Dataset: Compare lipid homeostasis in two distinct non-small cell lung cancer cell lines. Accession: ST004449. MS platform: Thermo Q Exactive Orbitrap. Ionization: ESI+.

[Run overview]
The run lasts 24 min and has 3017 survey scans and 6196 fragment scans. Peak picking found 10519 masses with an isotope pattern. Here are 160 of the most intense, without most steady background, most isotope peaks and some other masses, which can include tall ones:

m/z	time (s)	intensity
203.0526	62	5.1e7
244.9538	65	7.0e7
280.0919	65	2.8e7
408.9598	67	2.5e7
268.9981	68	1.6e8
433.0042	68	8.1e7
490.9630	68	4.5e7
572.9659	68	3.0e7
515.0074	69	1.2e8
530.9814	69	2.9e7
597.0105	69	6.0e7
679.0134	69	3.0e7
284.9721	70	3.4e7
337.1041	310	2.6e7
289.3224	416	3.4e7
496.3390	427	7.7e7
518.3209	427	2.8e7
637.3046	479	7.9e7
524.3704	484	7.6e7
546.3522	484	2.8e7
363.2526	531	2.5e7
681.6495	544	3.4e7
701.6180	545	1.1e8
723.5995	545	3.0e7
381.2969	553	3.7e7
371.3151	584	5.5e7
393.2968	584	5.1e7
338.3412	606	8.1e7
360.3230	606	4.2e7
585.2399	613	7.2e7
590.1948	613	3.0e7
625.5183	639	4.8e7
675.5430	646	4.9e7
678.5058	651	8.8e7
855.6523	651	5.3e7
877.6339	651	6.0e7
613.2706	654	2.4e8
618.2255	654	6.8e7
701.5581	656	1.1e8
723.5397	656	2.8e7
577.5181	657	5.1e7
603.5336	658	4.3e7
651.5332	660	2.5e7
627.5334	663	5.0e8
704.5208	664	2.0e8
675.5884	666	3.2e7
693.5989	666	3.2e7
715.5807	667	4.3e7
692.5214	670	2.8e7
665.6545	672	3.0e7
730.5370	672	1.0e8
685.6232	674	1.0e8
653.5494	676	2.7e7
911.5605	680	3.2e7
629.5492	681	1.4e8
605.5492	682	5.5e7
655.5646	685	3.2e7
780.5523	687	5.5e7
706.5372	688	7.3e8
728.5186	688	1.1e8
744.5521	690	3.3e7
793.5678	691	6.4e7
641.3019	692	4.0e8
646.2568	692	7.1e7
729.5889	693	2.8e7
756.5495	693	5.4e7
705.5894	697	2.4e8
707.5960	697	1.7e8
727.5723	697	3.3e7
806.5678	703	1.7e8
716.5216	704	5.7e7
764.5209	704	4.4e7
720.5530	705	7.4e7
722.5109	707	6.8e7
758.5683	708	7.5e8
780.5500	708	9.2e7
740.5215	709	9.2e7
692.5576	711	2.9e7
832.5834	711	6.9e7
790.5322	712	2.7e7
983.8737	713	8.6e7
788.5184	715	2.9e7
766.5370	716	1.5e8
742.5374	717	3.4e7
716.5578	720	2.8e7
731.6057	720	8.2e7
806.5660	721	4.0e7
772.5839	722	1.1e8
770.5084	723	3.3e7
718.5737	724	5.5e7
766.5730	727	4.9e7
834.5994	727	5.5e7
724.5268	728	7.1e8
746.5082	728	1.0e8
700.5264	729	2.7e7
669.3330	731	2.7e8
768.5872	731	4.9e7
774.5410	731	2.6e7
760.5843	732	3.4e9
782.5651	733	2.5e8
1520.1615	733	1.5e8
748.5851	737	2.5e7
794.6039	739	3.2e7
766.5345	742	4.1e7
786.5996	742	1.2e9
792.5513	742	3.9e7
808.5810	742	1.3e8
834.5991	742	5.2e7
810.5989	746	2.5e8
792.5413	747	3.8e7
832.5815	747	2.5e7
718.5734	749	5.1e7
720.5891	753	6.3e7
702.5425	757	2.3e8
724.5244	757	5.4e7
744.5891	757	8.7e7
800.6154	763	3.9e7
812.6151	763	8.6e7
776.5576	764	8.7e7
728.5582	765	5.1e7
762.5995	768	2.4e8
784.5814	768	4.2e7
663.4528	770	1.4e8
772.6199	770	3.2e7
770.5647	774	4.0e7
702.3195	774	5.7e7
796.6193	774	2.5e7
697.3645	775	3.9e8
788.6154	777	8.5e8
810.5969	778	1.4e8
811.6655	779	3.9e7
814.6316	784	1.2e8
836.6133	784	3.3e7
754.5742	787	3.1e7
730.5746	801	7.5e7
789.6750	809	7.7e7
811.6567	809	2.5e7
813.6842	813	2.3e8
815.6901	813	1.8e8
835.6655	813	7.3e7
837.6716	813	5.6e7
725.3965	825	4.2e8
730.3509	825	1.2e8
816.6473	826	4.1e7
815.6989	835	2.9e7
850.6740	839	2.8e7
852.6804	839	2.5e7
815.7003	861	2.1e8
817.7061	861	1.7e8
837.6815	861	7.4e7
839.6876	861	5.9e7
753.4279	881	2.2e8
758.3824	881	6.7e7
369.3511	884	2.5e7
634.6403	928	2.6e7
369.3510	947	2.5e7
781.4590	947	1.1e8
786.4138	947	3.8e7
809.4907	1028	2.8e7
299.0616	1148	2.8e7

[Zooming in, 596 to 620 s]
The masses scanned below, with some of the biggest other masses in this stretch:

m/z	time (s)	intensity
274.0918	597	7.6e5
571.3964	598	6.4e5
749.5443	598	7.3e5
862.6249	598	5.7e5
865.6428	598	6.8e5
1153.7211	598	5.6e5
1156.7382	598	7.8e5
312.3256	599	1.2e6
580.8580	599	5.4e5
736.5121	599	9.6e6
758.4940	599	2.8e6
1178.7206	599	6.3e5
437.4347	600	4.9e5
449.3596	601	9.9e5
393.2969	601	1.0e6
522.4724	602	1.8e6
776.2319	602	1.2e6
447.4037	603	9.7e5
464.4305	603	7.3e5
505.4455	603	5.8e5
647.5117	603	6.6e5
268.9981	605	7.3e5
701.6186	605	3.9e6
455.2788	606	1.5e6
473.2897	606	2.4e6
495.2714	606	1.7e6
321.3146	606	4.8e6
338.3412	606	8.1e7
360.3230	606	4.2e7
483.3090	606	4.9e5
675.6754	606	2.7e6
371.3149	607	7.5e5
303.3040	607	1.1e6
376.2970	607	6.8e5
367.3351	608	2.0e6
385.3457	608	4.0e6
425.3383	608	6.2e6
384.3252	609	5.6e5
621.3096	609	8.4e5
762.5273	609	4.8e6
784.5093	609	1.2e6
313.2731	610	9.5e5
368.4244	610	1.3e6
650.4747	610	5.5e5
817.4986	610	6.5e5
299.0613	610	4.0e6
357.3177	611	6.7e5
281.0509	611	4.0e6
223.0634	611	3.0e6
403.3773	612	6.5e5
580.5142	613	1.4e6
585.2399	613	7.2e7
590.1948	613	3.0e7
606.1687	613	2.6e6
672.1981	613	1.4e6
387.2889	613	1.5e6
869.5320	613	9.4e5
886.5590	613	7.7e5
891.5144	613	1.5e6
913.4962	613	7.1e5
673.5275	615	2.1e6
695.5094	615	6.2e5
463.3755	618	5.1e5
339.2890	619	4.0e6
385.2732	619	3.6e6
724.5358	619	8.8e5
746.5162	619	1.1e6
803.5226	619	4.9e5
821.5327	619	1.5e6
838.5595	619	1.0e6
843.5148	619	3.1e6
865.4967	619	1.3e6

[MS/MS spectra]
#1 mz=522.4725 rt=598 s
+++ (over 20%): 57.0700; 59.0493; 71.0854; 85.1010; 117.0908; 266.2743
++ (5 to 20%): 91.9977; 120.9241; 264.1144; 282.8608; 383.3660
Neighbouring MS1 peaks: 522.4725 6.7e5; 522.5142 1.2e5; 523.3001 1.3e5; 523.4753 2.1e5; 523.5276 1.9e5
Likely formula C29H60O6 ([M+NH4]+, ion C29H64NO6+). Estimated probability 0.90. Class: Organooxygen compounds.
Chance of each structure for C29H60O6 [M+NH4]+:
CCCCCCCCCCCCCCOCC(C)OCC(C)OCC(C)OCC(C)OCC(C)O (in silico) (0.15)
something else (0.85)
Fragment ions:
57.0700 C4H9+
59.0493 C3H7O+
71.0854 C5H11+
85.1010 C6H13+
117.0908 C6H13O2+

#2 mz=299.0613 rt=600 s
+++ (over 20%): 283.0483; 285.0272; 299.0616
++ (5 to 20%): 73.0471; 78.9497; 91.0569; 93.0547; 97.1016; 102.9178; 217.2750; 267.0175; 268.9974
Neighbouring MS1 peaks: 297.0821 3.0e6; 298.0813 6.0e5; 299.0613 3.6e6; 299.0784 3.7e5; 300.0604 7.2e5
By mass alone: 97.1016 C7H13+, 93.0547 C3H9O3+.

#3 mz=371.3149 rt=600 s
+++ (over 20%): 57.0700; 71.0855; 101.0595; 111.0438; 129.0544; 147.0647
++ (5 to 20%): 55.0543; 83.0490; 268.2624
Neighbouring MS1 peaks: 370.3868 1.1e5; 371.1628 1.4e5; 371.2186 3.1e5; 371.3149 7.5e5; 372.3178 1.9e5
Putatively Di(2-ethylhexyl) adipate (C22H42O4, [M+H]+): CCCCC(CC)COC(=O)CCCCC(=O)OCC(CC)CCCC.
Fragment ions:
55.0543 C4H7+
57.0700 C4H9+
71.0855 C5H11+
83.0490 C5H7O+
101.0595 C5H9O2+
111.0438 C6H7O2+
129.0544 C6H9O3+
147.0647 C6H11O4+

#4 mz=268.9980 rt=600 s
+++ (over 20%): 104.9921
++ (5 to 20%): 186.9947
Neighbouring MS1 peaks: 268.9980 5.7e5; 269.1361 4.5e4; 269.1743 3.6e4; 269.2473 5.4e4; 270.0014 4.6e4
Reads as salt cluster ion (C6H9O6Na4+). Estimated probability 0.97.

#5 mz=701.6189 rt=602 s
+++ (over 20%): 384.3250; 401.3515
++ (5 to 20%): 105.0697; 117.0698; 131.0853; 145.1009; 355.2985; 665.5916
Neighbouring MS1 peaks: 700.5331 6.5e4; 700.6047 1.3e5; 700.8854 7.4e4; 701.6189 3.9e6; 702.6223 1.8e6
Tentative composition C44H81N2O4+. Estimated probability 0.67. Class: Fatty Acyls.
Chance of each structure for C44H80N2O4 [M+H]+:
CCCCCCC(O)CCCCCCCCCCC(=O)NCc1cccc(CNC(=O)CCCCCCCCCCC(O)CCCCCC)c1 (0.33)
something else (0.67)
Fragment ions:
105.0697 C8H9+
117.0698 C9H9+
131.0853 C10H11+
145.1009 C11H13+
355.2985 C25H39O+
384.3250 C26H42NO+
401.3515 C26H45N2O+

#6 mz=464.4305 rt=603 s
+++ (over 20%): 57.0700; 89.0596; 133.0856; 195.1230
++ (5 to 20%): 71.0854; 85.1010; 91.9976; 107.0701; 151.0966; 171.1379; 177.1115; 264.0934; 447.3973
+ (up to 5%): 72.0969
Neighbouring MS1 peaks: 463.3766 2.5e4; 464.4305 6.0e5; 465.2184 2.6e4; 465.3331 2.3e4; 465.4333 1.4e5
[M+NH4]+ of C26H54O5; a weak lead is 2-[2-[2-(2-octadecoxyethoxy)ethoxy]ethoxy]ethanol, CCCCCCCCCCCCCCCCCCOCCOCCOCCOCCO or something close to it. Estimated probability 0.66. Class: Organooxygen compounds.
Fragment ions:
57.0700 C4H9+
71.0854 C5H11+
85.1010 C6H13+
107.0701 C4H11O3+
151.0966 C6H15O4+
171.1379 C10H19O2+
195.1230 C8H19O5+

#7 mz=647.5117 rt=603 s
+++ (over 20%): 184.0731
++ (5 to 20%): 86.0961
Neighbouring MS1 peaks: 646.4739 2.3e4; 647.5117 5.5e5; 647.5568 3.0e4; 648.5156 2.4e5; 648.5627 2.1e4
sphingomyelin; SM 30:1;O2; C35H71N2O6P; [M+H]+. Sum composition; the individual chains are not resolved.
Fragment ions:
86.0961 C5H12N+
184.0731 C5H15NO4P+

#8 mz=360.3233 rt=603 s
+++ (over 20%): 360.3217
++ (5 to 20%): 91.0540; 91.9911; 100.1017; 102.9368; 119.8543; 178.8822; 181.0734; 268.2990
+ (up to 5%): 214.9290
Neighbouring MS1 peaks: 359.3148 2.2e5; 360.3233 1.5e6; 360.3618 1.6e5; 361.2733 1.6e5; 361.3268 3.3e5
The ion is C22H43NNaO+. Another ion of the same compound would help confirm this.

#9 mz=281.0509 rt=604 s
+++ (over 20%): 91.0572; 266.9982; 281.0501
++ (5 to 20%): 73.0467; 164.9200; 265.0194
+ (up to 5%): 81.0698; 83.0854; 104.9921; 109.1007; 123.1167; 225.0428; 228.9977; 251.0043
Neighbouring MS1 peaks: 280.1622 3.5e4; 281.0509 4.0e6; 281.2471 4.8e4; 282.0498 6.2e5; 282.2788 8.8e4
Reads as siloxane background ion. Estimated probability 0.95.

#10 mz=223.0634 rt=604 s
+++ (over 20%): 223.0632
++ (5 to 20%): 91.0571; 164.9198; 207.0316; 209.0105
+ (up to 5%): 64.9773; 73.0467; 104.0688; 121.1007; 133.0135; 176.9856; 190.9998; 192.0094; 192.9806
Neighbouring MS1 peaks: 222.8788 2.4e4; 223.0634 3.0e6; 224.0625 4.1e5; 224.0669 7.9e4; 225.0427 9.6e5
Reads as siloxane background ion. Estimated probability 0.95.

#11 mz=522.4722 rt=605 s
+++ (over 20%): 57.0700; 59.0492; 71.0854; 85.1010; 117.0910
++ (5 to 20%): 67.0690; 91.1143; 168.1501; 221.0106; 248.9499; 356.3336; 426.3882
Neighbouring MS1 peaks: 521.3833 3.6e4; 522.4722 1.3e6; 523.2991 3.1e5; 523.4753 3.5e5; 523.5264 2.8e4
Likely formula C29H60O6 ([M+NH4]+, ion C29H64NO6+). Estimated probability 0.91. Class: Organooxygen compounds.
Chance of each structure for C29H60O6 [M+NH4]+:
CCCCCCCCCCCCCCOCC(C)OCC(C)OCC(C)OCC(C)OCC(C)O (in silico) (0.15)
something else (0.85)
Fragment ions:
57.0700 C4H9+
59.0492 C3H7O+
71.0854 C5H11+
85.1010 C6H13+
117.0910 C6H13O2+

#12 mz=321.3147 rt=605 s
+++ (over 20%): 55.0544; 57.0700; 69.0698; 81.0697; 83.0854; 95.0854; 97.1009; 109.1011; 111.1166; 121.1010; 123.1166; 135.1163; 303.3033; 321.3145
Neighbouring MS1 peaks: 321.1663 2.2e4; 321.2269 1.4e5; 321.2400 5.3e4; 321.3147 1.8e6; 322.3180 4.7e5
The ion is C22H41O+. Possibly formed in the source. Estimated probability 1.00.
Fragment ions:
55.0544 C4H7+
57.0700 C4H9+
69.0698 C5H9+
81.0697 C6H9+
83.0854 C6H11+
95.0854 C7H11+
97.1009 C7H13+
109.1011 C8H13+
111.1166 C8H15+
121.1010 C9H13+
123.1166 C9H15+
135.1163 C10H15+
303.3033 C22H39+
321.3145 C22H41O+ precursor

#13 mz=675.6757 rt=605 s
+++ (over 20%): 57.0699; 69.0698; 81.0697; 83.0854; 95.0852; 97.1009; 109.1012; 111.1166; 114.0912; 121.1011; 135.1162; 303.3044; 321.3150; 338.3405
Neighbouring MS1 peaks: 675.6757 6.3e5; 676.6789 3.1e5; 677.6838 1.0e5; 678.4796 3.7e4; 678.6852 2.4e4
Comes out with scan 8, and the two masses fit one molecule, C22H43NO, as [M+Na]+ there and [2M+H]+ here. That would make the ion C44H87N2O2+.
Fragment ions:
57.0699 C4H9+
69.0698 C5H9+
81.0697 C6H9+
83.0854 C6H11+
95.0852 C7H11+
97.1009 C7H13+
109.1012 C8H13+
111.1166 C8H15+
114.0912 C6H12NO+
121.1011 C9H13+
135.1162 C10H15+
303.3044 C22H39+
321.3150 C22H41O+
338.3405 C22H44NO+

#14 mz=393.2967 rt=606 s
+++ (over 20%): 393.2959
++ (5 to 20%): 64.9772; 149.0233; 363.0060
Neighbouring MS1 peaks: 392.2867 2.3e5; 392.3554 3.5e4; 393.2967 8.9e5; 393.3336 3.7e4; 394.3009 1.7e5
The ion is C22H42NaO4+. Another ion of the same compound would help confirm this.

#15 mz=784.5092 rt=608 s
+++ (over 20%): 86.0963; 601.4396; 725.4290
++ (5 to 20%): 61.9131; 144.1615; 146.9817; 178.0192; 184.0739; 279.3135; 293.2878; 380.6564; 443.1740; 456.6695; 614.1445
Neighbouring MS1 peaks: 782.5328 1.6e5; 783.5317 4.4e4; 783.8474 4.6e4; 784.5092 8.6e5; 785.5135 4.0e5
[M+Na]+ of PS 34:1, C40H76NO10P. Another ion of the same compound would help confirm this. Estimated probability 0.93.
Fragment ions:
86.0963 C5H12N+
146.9817 C2H5NaO4P+

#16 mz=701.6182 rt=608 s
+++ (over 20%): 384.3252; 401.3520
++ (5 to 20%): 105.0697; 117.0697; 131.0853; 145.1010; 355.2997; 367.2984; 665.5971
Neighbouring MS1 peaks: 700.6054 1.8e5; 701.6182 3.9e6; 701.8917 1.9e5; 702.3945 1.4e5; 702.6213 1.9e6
Tentative composition C44H81N2O4+. Estimated probability 0.67. Class: Fatty Acyls.
Chance of each structure for C44H80N2O4 [M+H]+:
CCCCCCC(O)CCCCCCCCCCC(=O)NCc1cccc(CNC(=O)CCCCCCCCCCC(O)CCCCCC)c1 (0.33)
something else (0.67)
Fragment ions:
105.0697 C8H9+
117.0697 C9H9+
131.0853 C10H11+
145.1010 C11H13+
355.2997 C25H39O+
367.2984 C26H39O+
384.3252 C26H42NO+
401.3520 C26H45N2O+
665.5971 C44H77N2O2+

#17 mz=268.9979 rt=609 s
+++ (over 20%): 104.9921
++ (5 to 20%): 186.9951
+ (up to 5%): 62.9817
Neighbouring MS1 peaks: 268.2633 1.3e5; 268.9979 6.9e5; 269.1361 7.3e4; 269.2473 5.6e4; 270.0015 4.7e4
Reads as salt cluster ion (C6H9O6Na4+). Estimated probability 0.97.

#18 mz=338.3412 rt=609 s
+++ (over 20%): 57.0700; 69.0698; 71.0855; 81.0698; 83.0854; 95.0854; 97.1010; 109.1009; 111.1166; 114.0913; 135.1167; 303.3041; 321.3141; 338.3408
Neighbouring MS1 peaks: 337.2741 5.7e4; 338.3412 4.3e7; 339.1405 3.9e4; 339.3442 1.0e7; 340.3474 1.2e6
Appears at about the same time as scan 8, and the two masses fit one molecule, C22H43NO, as [M+Na]+ there and [M+H]+ here. So this ion is probably C22H44NO+.
Fragment ions:
57.0700 C4H9+
69.0698 C5H9+
71.0855 C5H11+
81.0698 C6H9+
83.0854 C6H11+
95.0854 C7H11+
97.1010 C7H13+
109.1009 C8H13+
111.1166 C8H15+
114.0913 C6H12NO+
135.1167 C10H15+
303.3041 C22H39+
321.3141 C22H41O+
338.3408 C22H44NO+ precursor

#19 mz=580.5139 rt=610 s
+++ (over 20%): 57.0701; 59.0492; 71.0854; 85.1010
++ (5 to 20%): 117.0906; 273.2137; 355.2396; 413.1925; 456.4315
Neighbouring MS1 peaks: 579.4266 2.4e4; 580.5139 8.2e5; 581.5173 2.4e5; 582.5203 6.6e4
Likely formula C32H66O7 ([M+NH4]+, ion C32H70NO7+). Estimated probability 0.90. Class: Organooxygen compounds.
Chance of each structure for C32H66O7 [M+NH4]+:
CCCCCCCCCCCCCCOCC(C)OCC(C)OCC(C)OCC(C)OCC(C)OCC(C)O (in silico) (0.20)
something else (0.80)
Fragment ions:
57.0701 C4H9+
59.0492 C3H7O+
71.0854 C5H11+
85.1010 C6H13+
117.0906 C6H13O2+

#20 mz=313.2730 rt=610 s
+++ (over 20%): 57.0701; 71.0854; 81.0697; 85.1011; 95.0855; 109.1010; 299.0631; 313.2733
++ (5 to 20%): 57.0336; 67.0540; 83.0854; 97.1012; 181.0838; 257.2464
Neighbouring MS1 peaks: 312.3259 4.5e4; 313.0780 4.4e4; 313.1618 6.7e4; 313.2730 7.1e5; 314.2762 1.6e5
[M+H-H2O]+ of MG 16:0, C19H38O4. Estimated probability 0.90.
Fragment ions:
57.0336 C3H5O+
57.0701 C4H9+
67.0540 C5H7+
71.0854 C5H11+
81.0697 C6H9+
83.0854 C6H11+
85.1011 C6H13+
95.0855 C7H11+
97.1012 C7H13+
109.1010 C8H13+
257.2464 C16H33O2+
313.2733 C19H37O3+ precursor

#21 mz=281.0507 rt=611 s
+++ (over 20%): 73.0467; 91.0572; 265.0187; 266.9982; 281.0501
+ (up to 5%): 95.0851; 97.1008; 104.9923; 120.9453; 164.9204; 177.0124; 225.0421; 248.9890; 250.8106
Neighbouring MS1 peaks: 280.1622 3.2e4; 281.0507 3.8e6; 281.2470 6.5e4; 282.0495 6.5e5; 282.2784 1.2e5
Reads as siloxane background ion. Estimated probability 0.95.

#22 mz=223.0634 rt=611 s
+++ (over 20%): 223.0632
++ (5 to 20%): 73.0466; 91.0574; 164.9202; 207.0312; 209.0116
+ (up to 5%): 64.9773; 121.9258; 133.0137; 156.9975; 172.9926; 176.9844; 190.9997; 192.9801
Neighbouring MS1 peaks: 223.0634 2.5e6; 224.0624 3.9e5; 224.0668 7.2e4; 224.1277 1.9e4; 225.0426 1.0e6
Reads as siloxane background ion. Estimated probability 0.95.

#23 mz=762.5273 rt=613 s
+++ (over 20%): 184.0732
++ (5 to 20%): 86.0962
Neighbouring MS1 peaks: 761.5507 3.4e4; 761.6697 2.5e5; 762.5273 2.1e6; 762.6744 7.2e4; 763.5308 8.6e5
Comes out with scan 15, and together they fit one molecule, C40H76NO10P, as [M+Na]+ there and [M+H]+ here. That would make the ion C40H77NO10P+.
Fragment ions:
86.0962 C5H12N+
184.0732 C5H15NO4P+

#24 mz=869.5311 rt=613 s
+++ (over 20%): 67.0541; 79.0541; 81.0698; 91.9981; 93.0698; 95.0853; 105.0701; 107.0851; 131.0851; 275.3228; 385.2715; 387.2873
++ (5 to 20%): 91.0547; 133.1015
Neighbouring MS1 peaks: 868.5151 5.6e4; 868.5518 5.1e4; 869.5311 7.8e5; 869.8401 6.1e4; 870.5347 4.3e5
Tentative composition C50H78O10P+.
Fragment ions:
67.0541 C5H7+
79.0541 C6H7+
81.0698 C6H9+
91.0547 C7H7+
93.0698 C7H9+
95.0853 C7H11+
105.0701 C8H9+
107.0851 C8H11+
131.0851 C10H11+
133.1015 C10H13+
387.2873 C25H39O3+

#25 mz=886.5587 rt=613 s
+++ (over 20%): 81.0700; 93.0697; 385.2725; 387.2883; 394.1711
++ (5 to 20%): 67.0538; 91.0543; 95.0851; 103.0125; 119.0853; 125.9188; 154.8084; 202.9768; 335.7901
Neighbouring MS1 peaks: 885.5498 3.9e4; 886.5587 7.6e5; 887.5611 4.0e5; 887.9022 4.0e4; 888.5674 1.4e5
Comes out with scan 24, and the two masses fit one molecule, C50H77O10P, as [M+H]+ there and [M+NH4]+ here. So this ion is probably C50H81NO10P+.
Fragment ions:
67.0538 C5H7+
81.0700 C6H9+
91.0543 C7H7+
93.0697 C7H9+
95.0851 C7H11+
119.0853 C9H11+
385.2725 C25H37O3+
387.2883 C25H39O3+

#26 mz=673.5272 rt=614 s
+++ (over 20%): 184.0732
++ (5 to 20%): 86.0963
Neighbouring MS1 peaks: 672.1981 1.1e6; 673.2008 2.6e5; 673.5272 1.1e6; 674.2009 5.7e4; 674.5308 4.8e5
Level 3: SM 32:2;O2 | C37H73N2O6P | [M+H]+. Only the total of carbons and double bonds is known.
Fragment ions:
86.0963 C5H12N+
184.0732 C5H15NO4P+

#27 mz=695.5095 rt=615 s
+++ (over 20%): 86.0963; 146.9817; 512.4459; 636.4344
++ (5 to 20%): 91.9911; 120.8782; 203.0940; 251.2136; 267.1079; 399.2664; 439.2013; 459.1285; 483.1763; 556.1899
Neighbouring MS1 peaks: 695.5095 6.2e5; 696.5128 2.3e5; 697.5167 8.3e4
Elutes with scan 26, and the two masses fit one molecule, C37H73N2O6P, as [M+H]+ there and [M+Na]+ here. [M+Na]+ of SM 32:2;O2, C37H73N2O6P. Estimated probability 0.92.
Fragment ions:
86.0963 C5H12N+
146.9817 C2H5NaO4P+
267.1079 C7H21N2NaO5P+
399.2664 C22H40O4P+
512.4459 C34H58NO2+
636.4344 C34H64NNaO6P+

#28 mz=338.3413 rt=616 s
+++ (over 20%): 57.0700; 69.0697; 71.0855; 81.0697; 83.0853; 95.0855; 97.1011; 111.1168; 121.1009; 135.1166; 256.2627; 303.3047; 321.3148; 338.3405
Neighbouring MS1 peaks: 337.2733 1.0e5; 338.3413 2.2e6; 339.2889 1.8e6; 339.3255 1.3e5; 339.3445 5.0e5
This mass peaks at the same time as that of scan 8, and together they fit one molecule, C22H43NO, as [M+Na]+ there and [M+H]+ here. So this ion is probably C22H44NO+.
Fragment ions:
57.0700 C4H9+
69.0697 C5H9+
71.0855 C5H11+
81.0697 C6H9+
83.0853 C6H11+
95.0855 C7H11+
97.1011 C7H13+
111.1168 C8H15+
121.1009 C9H13+
135.1166 C10H15+
256.2627 C16H34NO+
303.3047 C22H39+
321.3148 C22H41O+
338.3405 C22H44NO+ precursor

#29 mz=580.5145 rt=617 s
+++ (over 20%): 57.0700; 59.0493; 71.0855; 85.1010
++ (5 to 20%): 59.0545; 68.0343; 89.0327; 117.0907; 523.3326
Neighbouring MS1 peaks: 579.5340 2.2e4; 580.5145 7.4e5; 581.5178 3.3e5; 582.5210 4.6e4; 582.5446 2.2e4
Likely formula C32H66O7 ([M+NH4]+, ion C32H70NO7+). Estimated probability 0.90.
Chance of each structure for C32H66O7 [M+NH4]+:
CCCCCCCCCCCCCCOCC(C)OCC(C)OCC(C)OCC(C)OCC(C)OCC(C)O (in silico) (0.20)
something else (0.80)
Fragment ions:
57.0700 C4H9+
59.0493 C3H7O+
71.0855 C5H11+
85.1010 C6H13+
117.0907 C6H13O2+

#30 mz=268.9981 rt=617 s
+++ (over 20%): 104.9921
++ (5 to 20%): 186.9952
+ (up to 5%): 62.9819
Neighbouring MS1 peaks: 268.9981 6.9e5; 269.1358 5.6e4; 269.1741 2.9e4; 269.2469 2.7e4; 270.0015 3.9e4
Reads as salt cluster ion (C6H9O6Na4+). Estimated probability 0.97.

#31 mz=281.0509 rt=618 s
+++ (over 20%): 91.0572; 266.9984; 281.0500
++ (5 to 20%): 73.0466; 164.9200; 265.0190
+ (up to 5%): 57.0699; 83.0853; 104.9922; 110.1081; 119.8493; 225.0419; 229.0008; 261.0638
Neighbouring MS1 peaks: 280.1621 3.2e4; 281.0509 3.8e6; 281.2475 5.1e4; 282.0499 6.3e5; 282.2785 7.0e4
Reads as siloxane background ion. Estimated probability 0.95.

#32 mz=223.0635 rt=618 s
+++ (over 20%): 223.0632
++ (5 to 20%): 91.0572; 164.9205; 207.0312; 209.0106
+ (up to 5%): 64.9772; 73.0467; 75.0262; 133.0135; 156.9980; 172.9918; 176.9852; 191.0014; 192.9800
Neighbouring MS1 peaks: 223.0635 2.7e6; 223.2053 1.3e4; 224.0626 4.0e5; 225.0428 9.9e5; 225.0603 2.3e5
Reads as siloxane background ion. Estimated probability 0.95.

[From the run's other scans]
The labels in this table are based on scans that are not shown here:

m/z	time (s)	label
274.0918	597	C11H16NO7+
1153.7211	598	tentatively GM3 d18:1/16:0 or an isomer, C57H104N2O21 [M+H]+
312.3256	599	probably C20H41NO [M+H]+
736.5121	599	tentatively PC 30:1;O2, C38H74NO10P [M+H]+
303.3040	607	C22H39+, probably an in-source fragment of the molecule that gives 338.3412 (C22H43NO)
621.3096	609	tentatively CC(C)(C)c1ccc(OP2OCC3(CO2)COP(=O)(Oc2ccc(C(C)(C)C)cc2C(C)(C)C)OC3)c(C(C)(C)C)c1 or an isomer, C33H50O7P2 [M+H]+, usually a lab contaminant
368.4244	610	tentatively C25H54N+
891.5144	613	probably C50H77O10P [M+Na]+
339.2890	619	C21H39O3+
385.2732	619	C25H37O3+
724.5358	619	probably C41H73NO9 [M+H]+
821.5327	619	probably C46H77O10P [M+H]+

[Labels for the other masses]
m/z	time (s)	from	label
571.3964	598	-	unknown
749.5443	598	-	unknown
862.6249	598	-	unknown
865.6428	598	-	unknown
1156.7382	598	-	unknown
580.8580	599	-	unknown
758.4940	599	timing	probably [M+Na]+ of the molecule that gives 736.5121 (tentatively PC 30:1;O2)
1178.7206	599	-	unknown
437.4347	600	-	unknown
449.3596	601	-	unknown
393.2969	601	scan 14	probably C22H42NaO4+
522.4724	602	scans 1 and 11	probably C29H60O6 [M+NH4]+
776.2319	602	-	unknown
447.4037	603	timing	probably [M+H]+ of the molecule that gives 464.4305 (C26H54O5), usually a lab contaminant
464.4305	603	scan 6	tentatively 2-[2-[2-(2-octadecoxyethoxy)ethoxy]ethoxy]ethanol or an isomer, C26H54O5 [M+NH4]+, usually a lab contaminant
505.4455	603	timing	probably [M+H]+ of the molecule that gives 522.4724 (C29H60O6)
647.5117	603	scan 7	SM 30:1;O2, C35H71N2O6P [M+H]+
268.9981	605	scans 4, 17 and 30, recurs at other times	probably a salt cluster ion (perhaps background, or a peak's tail)
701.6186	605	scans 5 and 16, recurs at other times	tentatively C44H81N2O4+ (perhaps background, or a peak's tail)
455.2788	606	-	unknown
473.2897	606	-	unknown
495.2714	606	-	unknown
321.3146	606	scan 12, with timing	probably [M+H-NH3]+ of the molecule that gives 338.3412 (C22H43NO)
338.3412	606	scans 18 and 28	probably C22H43NO [M+H]+
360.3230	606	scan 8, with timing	probably [M+Na]+ of the molecule that gives 338.3412 (C22H43NO)
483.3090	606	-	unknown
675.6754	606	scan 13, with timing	probably [2M+H]+ of the molecule that gives 338.3412 (C22H43NO)
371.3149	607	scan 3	putatively Di(2-ethylhexyl) adipate, C22H42O4 [M+H]+, usually a lab contaminant
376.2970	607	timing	probably [M+K]+ of the molecule that gives 338.3412 (C22H43NO)
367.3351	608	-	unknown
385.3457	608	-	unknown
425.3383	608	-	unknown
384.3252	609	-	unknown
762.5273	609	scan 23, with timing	probably [M+H]+ of the molecule that gives 784.5093 (likely PS 34:1)
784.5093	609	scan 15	likely PS 34:1, C40H76NO10P [M+Na]+
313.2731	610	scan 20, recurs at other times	MG 16:0, C19H38O4 [M+H-H2O]+ (perhaps background, or a peak's tail)
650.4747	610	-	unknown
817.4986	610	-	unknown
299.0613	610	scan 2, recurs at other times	unknown (perhaps background, or a peak's tail)
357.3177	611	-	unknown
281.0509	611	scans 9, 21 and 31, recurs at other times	probably a siloxane background ion (perhaps background, or a peak's tail)
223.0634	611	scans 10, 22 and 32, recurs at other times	probably a siloxane background ion (perhaps background, or a peak's tail)
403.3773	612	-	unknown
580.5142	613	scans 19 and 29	probably C32H66O7 [M+NH4]+
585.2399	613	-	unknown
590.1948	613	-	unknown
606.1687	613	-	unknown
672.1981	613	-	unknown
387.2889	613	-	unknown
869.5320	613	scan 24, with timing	probably [M+H]+ of the molecule that gives 891.5144 (C50H77O10P)
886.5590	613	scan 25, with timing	probably [M+NH4]+ of the molecule that gives 891.5144 (C50H77O10P)
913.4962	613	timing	probably [M+2Na-H]+ of the molecule that gives 891.5144 (C50H77O10P)
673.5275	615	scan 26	SM 32:2;O2, C37H73N2O6P [M+H]+
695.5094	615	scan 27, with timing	probably [M+Na]+ of the molecule that gives 673.5275 (SM 32:2;O2)
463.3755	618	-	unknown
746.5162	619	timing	probably [M+Na]+ of the molecule that gives 724.5358 (C41H73NO9)
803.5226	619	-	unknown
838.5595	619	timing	probably [M+NH4]+ of the molecule that gives 821.5327 (C46H77O10P)
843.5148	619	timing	probably [M+Na]+ of the molecule that gives 821.5327 (C46H77O10P)
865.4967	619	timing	probably [M+2Na-H]+ of the molecule that gives 821.5327 (C46H77O10P)

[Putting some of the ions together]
- At 599 s, 2 masses probably come from one molecule, tentatively PC 30:1;O2 (C38H74NO10P): 736.5121 [M+H]+ and 758.4940 [M+Na]+.
- At 602 s, 2 masses probably come from one molecule, C29H60O6: 522.4724 [M+NH4]+ and 505.4455 [M+H]+.
- At 603 s, 2 masses probably come from one molecule, tentatively 2-[2-[2-(2-octadecoxyethoxy)ethoxy]ethoxy]ethanol or an isomer (C26H54O5), usually a lab contaminant: 464.4305 [M+NH4]+ and 447.4037 [M+H]+.
- At 606 s, 6 masses probably come from one molecule, C22H43NO: 338.3412 [M+H]+, 360.3230 [M+Na]+, 376.2970 [M+K]+, 675.6754 [2M+H]+, 321.3146 [M+H-NH3]+ and 303.3040 fragment.
- At 609 s, 2 masses probably come from one molecule, likely PS 34:1 (C40H76NO10P): 784.5093 [M+Na]+ and 762.5273 [M+H]+.
- At 613 s, 4 masses probably come from one molecule, C50H77O10P: 891.5144 [M+Na]+, 869.5320 [M+H]+, 886.5590 [M+NH4]+ and 913.4962 [M+2Na-H]+.
- At 615 s, 2 masses probably come from one molecule, SM 32:2;O2 (C37H73N2O6P): 673.5275 [M+H]+ and 695.5094 [M+Na]+.
- At 619 s, 4 masses probably come from one molecule, C46H77O10P: 821.5327 [M+H]+, 843.5148 [M+Na]+, 838.5595 [M+NH4]+ and 865.4967 [M+2Na-H]+.
- At 619 s, 2 masses probably come from one molecule, C41H73NO9: 724.5358 [M+H]+ and 746.5162 [M+Na]+.